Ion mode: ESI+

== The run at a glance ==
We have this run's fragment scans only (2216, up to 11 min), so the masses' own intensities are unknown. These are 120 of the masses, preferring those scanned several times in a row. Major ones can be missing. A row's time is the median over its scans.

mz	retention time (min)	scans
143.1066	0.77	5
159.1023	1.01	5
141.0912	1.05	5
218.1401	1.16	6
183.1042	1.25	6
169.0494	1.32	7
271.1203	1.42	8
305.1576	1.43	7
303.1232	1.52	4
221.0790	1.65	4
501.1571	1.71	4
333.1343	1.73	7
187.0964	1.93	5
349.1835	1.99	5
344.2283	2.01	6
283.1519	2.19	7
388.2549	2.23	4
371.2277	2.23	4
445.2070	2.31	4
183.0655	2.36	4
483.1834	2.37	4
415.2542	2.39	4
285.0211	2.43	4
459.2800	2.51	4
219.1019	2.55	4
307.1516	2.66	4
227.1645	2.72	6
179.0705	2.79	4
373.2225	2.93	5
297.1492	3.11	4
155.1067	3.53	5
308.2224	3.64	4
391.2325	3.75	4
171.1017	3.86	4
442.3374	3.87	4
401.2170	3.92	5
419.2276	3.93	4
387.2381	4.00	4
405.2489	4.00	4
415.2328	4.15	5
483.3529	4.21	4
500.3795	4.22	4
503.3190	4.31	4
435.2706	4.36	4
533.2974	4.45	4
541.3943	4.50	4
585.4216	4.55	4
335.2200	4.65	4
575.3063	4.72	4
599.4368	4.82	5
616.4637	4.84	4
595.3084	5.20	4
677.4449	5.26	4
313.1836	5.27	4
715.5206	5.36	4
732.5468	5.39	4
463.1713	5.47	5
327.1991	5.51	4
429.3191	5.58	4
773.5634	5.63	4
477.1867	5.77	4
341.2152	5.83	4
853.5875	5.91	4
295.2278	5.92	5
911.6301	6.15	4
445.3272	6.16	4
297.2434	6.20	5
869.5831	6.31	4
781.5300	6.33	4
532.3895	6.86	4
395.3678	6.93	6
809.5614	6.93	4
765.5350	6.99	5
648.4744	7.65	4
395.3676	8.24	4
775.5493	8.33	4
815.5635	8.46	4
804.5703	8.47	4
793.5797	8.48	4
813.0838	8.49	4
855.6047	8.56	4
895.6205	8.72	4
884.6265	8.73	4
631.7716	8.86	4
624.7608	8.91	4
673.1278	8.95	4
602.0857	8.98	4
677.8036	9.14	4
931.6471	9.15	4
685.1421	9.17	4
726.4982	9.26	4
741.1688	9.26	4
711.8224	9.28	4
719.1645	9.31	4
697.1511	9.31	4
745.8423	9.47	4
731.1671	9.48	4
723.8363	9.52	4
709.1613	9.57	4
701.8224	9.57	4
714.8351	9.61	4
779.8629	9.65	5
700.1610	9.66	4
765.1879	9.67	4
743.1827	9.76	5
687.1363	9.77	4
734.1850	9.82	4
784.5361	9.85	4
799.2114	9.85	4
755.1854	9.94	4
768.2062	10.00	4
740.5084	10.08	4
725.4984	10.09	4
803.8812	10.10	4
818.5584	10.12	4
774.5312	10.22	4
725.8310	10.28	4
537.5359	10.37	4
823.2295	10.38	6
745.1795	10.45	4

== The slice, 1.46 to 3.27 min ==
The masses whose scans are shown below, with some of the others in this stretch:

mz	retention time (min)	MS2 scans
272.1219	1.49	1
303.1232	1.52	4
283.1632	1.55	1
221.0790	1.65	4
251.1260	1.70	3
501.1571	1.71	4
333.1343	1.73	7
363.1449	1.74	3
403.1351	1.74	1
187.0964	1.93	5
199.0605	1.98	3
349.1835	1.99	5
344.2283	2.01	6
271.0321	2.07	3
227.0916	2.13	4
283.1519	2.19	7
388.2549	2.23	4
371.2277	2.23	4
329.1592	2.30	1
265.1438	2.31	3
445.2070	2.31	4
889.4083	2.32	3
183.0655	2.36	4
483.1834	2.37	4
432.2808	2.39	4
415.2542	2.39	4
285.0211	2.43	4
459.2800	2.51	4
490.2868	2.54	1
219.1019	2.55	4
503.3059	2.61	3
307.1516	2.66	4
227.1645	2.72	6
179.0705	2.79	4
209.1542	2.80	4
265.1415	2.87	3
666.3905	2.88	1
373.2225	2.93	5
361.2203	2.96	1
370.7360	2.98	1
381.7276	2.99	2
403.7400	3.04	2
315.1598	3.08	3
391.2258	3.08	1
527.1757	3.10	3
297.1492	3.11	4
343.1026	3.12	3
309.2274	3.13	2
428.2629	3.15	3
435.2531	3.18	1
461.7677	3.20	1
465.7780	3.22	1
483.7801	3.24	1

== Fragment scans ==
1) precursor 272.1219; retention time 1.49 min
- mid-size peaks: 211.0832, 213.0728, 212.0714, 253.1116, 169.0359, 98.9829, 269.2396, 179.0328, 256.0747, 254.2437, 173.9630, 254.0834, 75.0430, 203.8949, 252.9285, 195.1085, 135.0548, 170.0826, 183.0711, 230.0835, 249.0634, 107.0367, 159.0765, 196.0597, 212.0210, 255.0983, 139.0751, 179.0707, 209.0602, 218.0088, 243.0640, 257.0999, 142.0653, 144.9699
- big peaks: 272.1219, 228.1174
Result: Small ions: 159.0765 C6H11N2O3+, 142.0653 C10H8N+.

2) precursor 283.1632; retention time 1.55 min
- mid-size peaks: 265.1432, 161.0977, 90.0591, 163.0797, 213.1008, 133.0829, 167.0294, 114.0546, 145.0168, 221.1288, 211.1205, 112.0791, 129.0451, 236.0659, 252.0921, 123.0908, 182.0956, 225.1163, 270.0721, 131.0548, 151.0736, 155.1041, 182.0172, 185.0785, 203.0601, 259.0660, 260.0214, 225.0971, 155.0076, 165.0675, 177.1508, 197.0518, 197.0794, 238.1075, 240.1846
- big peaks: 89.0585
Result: Small ions: 123.0908 C7H11N2+, 114.0546 C5H8NO2+.

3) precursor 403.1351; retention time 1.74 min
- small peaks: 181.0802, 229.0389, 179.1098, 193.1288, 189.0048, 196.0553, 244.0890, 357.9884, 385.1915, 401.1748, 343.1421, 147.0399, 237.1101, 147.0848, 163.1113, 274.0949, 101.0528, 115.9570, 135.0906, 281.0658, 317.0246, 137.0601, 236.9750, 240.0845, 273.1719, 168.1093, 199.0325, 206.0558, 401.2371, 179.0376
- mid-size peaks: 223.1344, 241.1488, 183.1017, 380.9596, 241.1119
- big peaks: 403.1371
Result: Ion formula probably C19H24NaO8+. This scan alone may not settle the call.

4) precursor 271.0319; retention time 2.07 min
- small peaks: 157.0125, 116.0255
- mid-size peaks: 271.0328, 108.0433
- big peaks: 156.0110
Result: Putatively sulfamethizole (C9H10N4O2S2, [M+H]+): Cc1nnc(NS(=O)(=O)c2ccc(N)cc2)s1 Stereochemistry is not determined. Belongs to Benzene and substituted derivatives.
Annotated peaks: m/z 271.0328 C9H11N4O2S2+ precursor; m/z 156.0110 C6H6NO2S+ (piece *S(=O)(=O)c1ccc(N)cc1); m/z 108.0433 C6H6NO+

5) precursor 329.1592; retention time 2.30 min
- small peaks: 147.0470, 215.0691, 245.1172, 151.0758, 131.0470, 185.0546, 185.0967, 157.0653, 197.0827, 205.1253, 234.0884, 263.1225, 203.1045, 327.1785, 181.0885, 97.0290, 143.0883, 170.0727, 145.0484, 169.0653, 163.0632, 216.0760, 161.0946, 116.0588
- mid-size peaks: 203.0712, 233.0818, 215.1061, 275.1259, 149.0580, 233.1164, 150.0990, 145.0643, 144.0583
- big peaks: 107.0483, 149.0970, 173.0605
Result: Ion formula probably C16H25O7+. This ion alone may not settle the call.

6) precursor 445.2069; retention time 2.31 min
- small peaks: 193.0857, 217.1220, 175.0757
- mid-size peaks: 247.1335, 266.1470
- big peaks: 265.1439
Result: Level 2: C21H32O10 | [M+H]+ | CC(C=CC1(O)C2(C)COC1(C)CC(OC1OC(CO)C(O)C(O)C1O)C2)=CC(=O)O No standard was run, so an isomer is possible. Class: Lipids and lipid-like molecules / Prenol lipids.
Annotated peaks: m/z 265.1439 C15H21O4+; m/z 247.1335 C15H19O3+; m/z 217.1220 C14H17O2+; m/z 193.0857 C11H13O3+

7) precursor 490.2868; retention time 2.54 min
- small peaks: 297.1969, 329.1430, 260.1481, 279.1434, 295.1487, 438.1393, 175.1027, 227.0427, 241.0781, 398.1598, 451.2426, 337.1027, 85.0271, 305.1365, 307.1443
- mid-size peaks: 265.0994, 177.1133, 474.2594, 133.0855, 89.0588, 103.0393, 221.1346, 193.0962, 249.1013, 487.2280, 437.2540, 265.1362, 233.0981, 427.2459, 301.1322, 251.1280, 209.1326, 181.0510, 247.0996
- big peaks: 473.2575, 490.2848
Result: Tentatively Laninamivir octanoate, CCCCCCCC(=O)OCC(O)C(OC)C1OC(C(=O)O)=CC(NC(=N)N)C1NC(C)=O (C21H36N4O8, [M+NH4]+). This scan alone may not settle the call.
Ranked candidates for C21H36N4O8 [M+NH4]+: Laninamivir octanoate, CCCCCCCC(=O)OCC(O)C(OC)C1OC(C(=O)O)=CC(NC(=N)N)C1NC(C)=O (54%); not listed (46%)
Annotated peaks: m/z 490.2848 C21H40N5O8+ precursor; m/z 473.2575 C21H37N4O8+ loss of NH3; m/z 297.1969 C19H25N2O+; m/z 295.1487 C11H23N2O7+; m/z 279.1434 C12H23O7+; m/z 260.1481 C12H22NO5+; m/z 249.1013 C16H13N2O+; m/z 247.0996 C17H13NO+•; m/z 241.0781 C5H13N4O7+; m/z 209.1326 C16H17+; m/z 193.0962 C10H13N2O2+; m/z 177.1133 C9H13N4+; m/z 133.0855 C6H13O3+; m/z 103.0393 C4H7O3+; m/z 89.0588 C4H9O2+

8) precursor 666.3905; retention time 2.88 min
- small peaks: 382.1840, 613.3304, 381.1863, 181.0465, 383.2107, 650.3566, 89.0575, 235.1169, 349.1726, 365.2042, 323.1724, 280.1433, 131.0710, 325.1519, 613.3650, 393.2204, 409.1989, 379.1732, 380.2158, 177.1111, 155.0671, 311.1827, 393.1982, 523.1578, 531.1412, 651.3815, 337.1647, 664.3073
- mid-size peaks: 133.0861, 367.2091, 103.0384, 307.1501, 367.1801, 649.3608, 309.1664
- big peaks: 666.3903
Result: Mass differences fit NH3 to 649.3608. Small ions: 133.0861 C6H13O3+, 103.0384 C4H7O3+.

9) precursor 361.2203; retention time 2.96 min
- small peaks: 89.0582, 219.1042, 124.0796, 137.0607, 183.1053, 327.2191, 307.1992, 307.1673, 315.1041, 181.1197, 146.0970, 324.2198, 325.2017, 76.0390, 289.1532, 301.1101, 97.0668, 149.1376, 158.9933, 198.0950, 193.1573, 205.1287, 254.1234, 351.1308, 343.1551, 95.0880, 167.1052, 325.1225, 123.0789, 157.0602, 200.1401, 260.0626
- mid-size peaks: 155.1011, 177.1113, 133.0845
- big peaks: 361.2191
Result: Small ions: 157.0602 C6H9N2O3+, 76.0390 C2H6NO2+.

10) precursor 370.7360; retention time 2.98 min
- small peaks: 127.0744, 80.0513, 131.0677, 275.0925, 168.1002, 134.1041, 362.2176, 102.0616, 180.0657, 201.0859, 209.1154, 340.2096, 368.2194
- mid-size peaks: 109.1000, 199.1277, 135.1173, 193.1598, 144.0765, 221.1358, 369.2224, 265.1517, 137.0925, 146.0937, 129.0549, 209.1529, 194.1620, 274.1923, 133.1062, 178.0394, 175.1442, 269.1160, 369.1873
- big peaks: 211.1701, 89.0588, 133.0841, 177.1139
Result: Small ions: 144.0765 C5H10N3O2+, 135.1173 C10H15+, 129.0549 C6H9O3+, 89.0588 C4H9O2+.

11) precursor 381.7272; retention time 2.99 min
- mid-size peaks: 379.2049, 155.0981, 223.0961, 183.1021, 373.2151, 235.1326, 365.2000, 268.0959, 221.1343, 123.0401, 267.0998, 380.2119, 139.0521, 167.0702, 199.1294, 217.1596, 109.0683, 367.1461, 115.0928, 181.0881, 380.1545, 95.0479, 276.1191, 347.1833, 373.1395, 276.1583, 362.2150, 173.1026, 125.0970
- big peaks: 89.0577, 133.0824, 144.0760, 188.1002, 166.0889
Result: Small ions: 173.1026 C6H13N4O2+, 144.0760 C5H10N3O2+.

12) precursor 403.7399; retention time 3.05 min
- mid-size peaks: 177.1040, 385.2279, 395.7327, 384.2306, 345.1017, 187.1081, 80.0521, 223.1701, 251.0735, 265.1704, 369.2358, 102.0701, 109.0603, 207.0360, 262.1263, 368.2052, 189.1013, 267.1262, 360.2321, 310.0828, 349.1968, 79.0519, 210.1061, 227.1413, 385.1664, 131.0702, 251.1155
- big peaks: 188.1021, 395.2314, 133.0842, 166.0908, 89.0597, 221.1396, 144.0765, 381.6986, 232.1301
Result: Small ions: 144.0765 C5H10N3O2+, 131.0702 C6H11O3+, 89.0597 C4H9O2+.

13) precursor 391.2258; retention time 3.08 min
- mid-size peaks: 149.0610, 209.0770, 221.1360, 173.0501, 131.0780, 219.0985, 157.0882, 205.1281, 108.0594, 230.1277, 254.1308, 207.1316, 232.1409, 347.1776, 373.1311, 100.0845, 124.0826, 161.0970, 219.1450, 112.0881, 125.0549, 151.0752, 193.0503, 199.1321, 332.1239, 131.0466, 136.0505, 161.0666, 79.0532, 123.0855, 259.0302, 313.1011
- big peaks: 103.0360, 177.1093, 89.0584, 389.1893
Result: Not annotated.

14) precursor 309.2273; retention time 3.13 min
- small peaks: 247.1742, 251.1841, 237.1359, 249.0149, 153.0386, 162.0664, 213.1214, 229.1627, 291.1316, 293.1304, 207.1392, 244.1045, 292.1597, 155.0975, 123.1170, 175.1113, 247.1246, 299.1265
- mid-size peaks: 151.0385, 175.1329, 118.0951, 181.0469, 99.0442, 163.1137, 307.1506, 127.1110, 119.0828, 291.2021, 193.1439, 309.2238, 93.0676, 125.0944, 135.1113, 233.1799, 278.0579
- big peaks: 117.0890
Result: Small ions: 99.0442 C5H7O2+.

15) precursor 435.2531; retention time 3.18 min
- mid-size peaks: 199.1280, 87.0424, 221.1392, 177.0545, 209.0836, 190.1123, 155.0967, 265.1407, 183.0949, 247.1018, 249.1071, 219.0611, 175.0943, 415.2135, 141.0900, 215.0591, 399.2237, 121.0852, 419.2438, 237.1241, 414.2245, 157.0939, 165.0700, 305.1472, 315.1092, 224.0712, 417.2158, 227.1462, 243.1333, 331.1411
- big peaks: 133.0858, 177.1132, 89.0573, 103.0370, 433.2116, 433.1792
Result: Small ions: 133.0858 C6H13O3+, 121.0852 C5H13O3+.

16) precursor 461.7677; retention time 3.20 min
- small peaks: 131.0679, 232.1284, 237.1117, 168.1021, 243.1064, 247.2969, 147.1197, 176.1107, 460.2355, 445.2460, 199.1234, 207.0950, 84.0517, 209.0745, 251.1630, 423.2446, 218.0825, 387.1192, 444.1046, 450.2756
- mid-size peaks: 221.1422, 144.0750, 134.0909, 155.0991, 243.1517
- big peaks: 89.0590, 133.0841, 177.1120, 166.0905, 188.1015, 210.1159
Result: Small ions: 168.1021 C9H14NO2+, 89.0590 C4H9O2+.

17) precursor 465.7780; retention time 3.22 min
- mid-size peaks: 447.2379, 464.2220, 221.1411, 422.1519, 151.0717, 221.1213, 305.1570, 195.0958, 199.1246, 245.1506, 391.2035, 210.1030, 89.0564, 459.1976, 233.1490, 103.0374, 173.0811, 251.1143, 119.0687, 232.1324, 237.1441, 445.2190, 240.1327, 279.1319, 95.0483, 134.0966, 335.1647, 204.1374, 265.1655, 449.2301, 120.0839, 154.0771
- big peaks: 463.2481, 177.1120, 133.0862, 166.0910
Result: Small ions: 134.0966 C9H12N+, 133.0862 C6H13O3+.

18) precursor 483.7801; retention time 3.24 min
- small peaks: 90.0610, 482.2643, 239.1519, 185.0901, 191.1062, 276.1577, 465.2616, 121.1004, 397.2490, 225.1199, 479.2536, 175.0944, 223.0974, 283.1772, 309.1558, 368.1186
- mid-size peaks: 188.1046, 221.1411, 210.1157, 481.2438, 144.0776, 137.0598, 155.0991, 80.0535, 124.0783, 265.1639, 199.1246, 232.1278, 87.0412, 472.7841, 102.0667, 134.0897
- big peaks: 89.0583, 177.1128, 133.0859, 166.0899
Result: Small ions: 137.0598 C8H9O2+, 133.0859 C6H13O3+, 121.1004 C9H13+.

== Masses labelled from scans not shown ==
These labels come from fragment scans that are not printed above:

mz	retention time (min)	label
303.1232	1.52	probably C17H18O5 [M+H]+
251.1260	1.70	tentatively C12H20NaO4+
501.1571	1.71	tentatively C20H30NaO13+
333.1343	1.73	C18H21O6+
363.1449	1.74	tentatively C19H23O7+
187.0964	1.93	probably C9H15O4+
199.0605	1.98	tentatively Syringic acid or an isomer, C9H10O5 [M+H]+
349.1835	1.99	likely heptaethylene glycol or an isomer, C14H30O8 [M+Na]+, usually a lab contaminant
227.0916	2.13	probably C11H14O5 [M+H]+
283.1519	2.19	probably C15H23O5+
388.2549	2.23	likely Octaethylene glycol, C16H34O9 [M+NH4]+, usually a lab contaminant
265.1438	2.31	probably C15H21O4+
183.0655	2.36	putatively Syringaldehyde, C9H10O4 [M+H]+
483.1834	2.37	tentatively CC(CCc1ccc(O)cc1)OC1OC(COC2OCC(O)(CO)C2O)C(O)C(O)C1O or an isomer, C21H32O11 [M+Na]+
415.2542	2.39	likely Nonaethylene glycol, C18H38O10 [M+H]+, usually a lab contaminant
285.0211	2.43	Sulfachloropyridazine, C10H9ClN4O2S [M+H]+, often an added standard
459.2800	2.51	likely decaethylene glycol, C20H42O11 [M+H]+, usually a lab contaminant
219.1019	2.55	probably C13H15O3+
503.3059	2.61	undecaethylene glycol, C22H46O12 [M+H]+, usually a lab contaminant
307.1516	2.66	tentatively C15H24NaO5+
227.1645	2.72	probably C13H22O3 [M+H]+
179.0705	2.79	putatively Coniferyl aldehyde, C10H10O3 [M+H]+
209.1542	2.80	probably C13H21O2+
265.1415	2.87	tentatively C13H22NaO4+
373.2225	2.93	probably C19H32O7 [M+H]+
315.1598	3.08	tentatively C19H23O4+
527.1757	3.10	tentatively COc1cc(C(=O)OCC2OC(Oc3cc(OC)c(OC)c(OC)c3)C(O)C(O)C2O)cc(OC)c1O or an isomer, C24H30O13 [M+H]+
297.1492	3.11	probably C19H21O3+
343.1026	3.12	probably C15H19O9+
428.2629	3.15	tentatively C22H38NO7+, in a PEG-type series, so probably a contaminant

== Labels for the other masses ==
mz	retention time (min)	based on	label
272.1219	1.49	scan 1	unassigned
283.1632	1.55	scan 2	unassigned
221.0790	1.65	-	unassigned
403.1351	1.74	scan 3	tentatively C19H24NaO8+
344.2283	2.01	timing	probably [M+NH4]+ of the molecule that gives 349.1835 (likely heptaethylene glycol or an isomer), usually a lab contaminant
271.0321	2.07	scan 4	putatively sulfamethizole, C9H10N4O2S2 [M+H]+, often an added standard
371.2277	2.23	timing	probably [M+H]+ of the molecule that gives 388.2549 (likely Octaethylene glycol), usually a lab contaminant
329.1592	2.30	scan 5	tentatively C16H25O7+
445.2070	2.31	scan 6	putatively CC(C=CC1(O)C2(C)COC1(C)CC(OC1OC(CO)C(O)C(O)C1O)C2)=CC(=O)O or an isomer, C21H32O10 [M+H]+
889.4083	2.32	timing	probably [2M+H]+ of the molecule that gives 445.2070 (C21H32O10)
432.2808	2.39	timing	probably [M+NH4]+ of the molecule that gives 415.2542 (likely Nonaethylene glycol), usually a lab contaminant
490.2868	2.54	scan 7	tentatively Laninamivir octanoate, C21H36N4O8 [M+NH4]+
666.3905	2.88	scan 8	unassigned
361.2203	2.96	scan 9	unassigned
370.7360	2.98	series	likely a PEG-type polymer or detergent, in a series with steps of C2H4O
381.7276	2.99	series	likely a PEG-type polymer or detergent, in a series with steps of C2H4O
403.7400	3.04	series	likely a PEG-type polymer or detergent, in a series with steps of C2H4O
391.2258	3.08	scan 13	unassigned
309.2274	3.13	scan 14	unassigned
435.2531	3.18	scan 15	unassigned
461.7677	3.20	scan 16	unassigned
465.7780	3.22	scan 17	unassigned
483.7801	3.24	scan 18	unassigned

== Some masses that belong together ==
- At 1.99 min, 2 masses probably come from one molecule, likely heptaethylene glycol or an isomer (C14H30O8), usually a lab contaminant: 349.1835 [M+Na]+ and 344.2283 [M+NH4]+.
- At 2.23 min, 2 masses probably come from one molecule, likely Octaethylene glycol (C16H34O9), usually a lab contaminant: 388.2549 [M+NH4]+ and 371.2277 [M+H]+.
- At 2.31 min, 2 masses probably come from one molecule, putatively CC(C=CC1(O)C2(C)COC1(C)CC(OC1OC(CO)C(O)C(O)C1O)C2)=CC(=O)O or an isomer (C21H32O10): 445.2070 [M+H]+ and 889.4083 [2M+H]+.
- At 2.39 min, 2 masses probably come from one molecule, likely Nonaethylene glycol (C18H38O10), usually a lab contaminant: 415.2542 [M+H]+ and 432.2808 [M+NH4]+.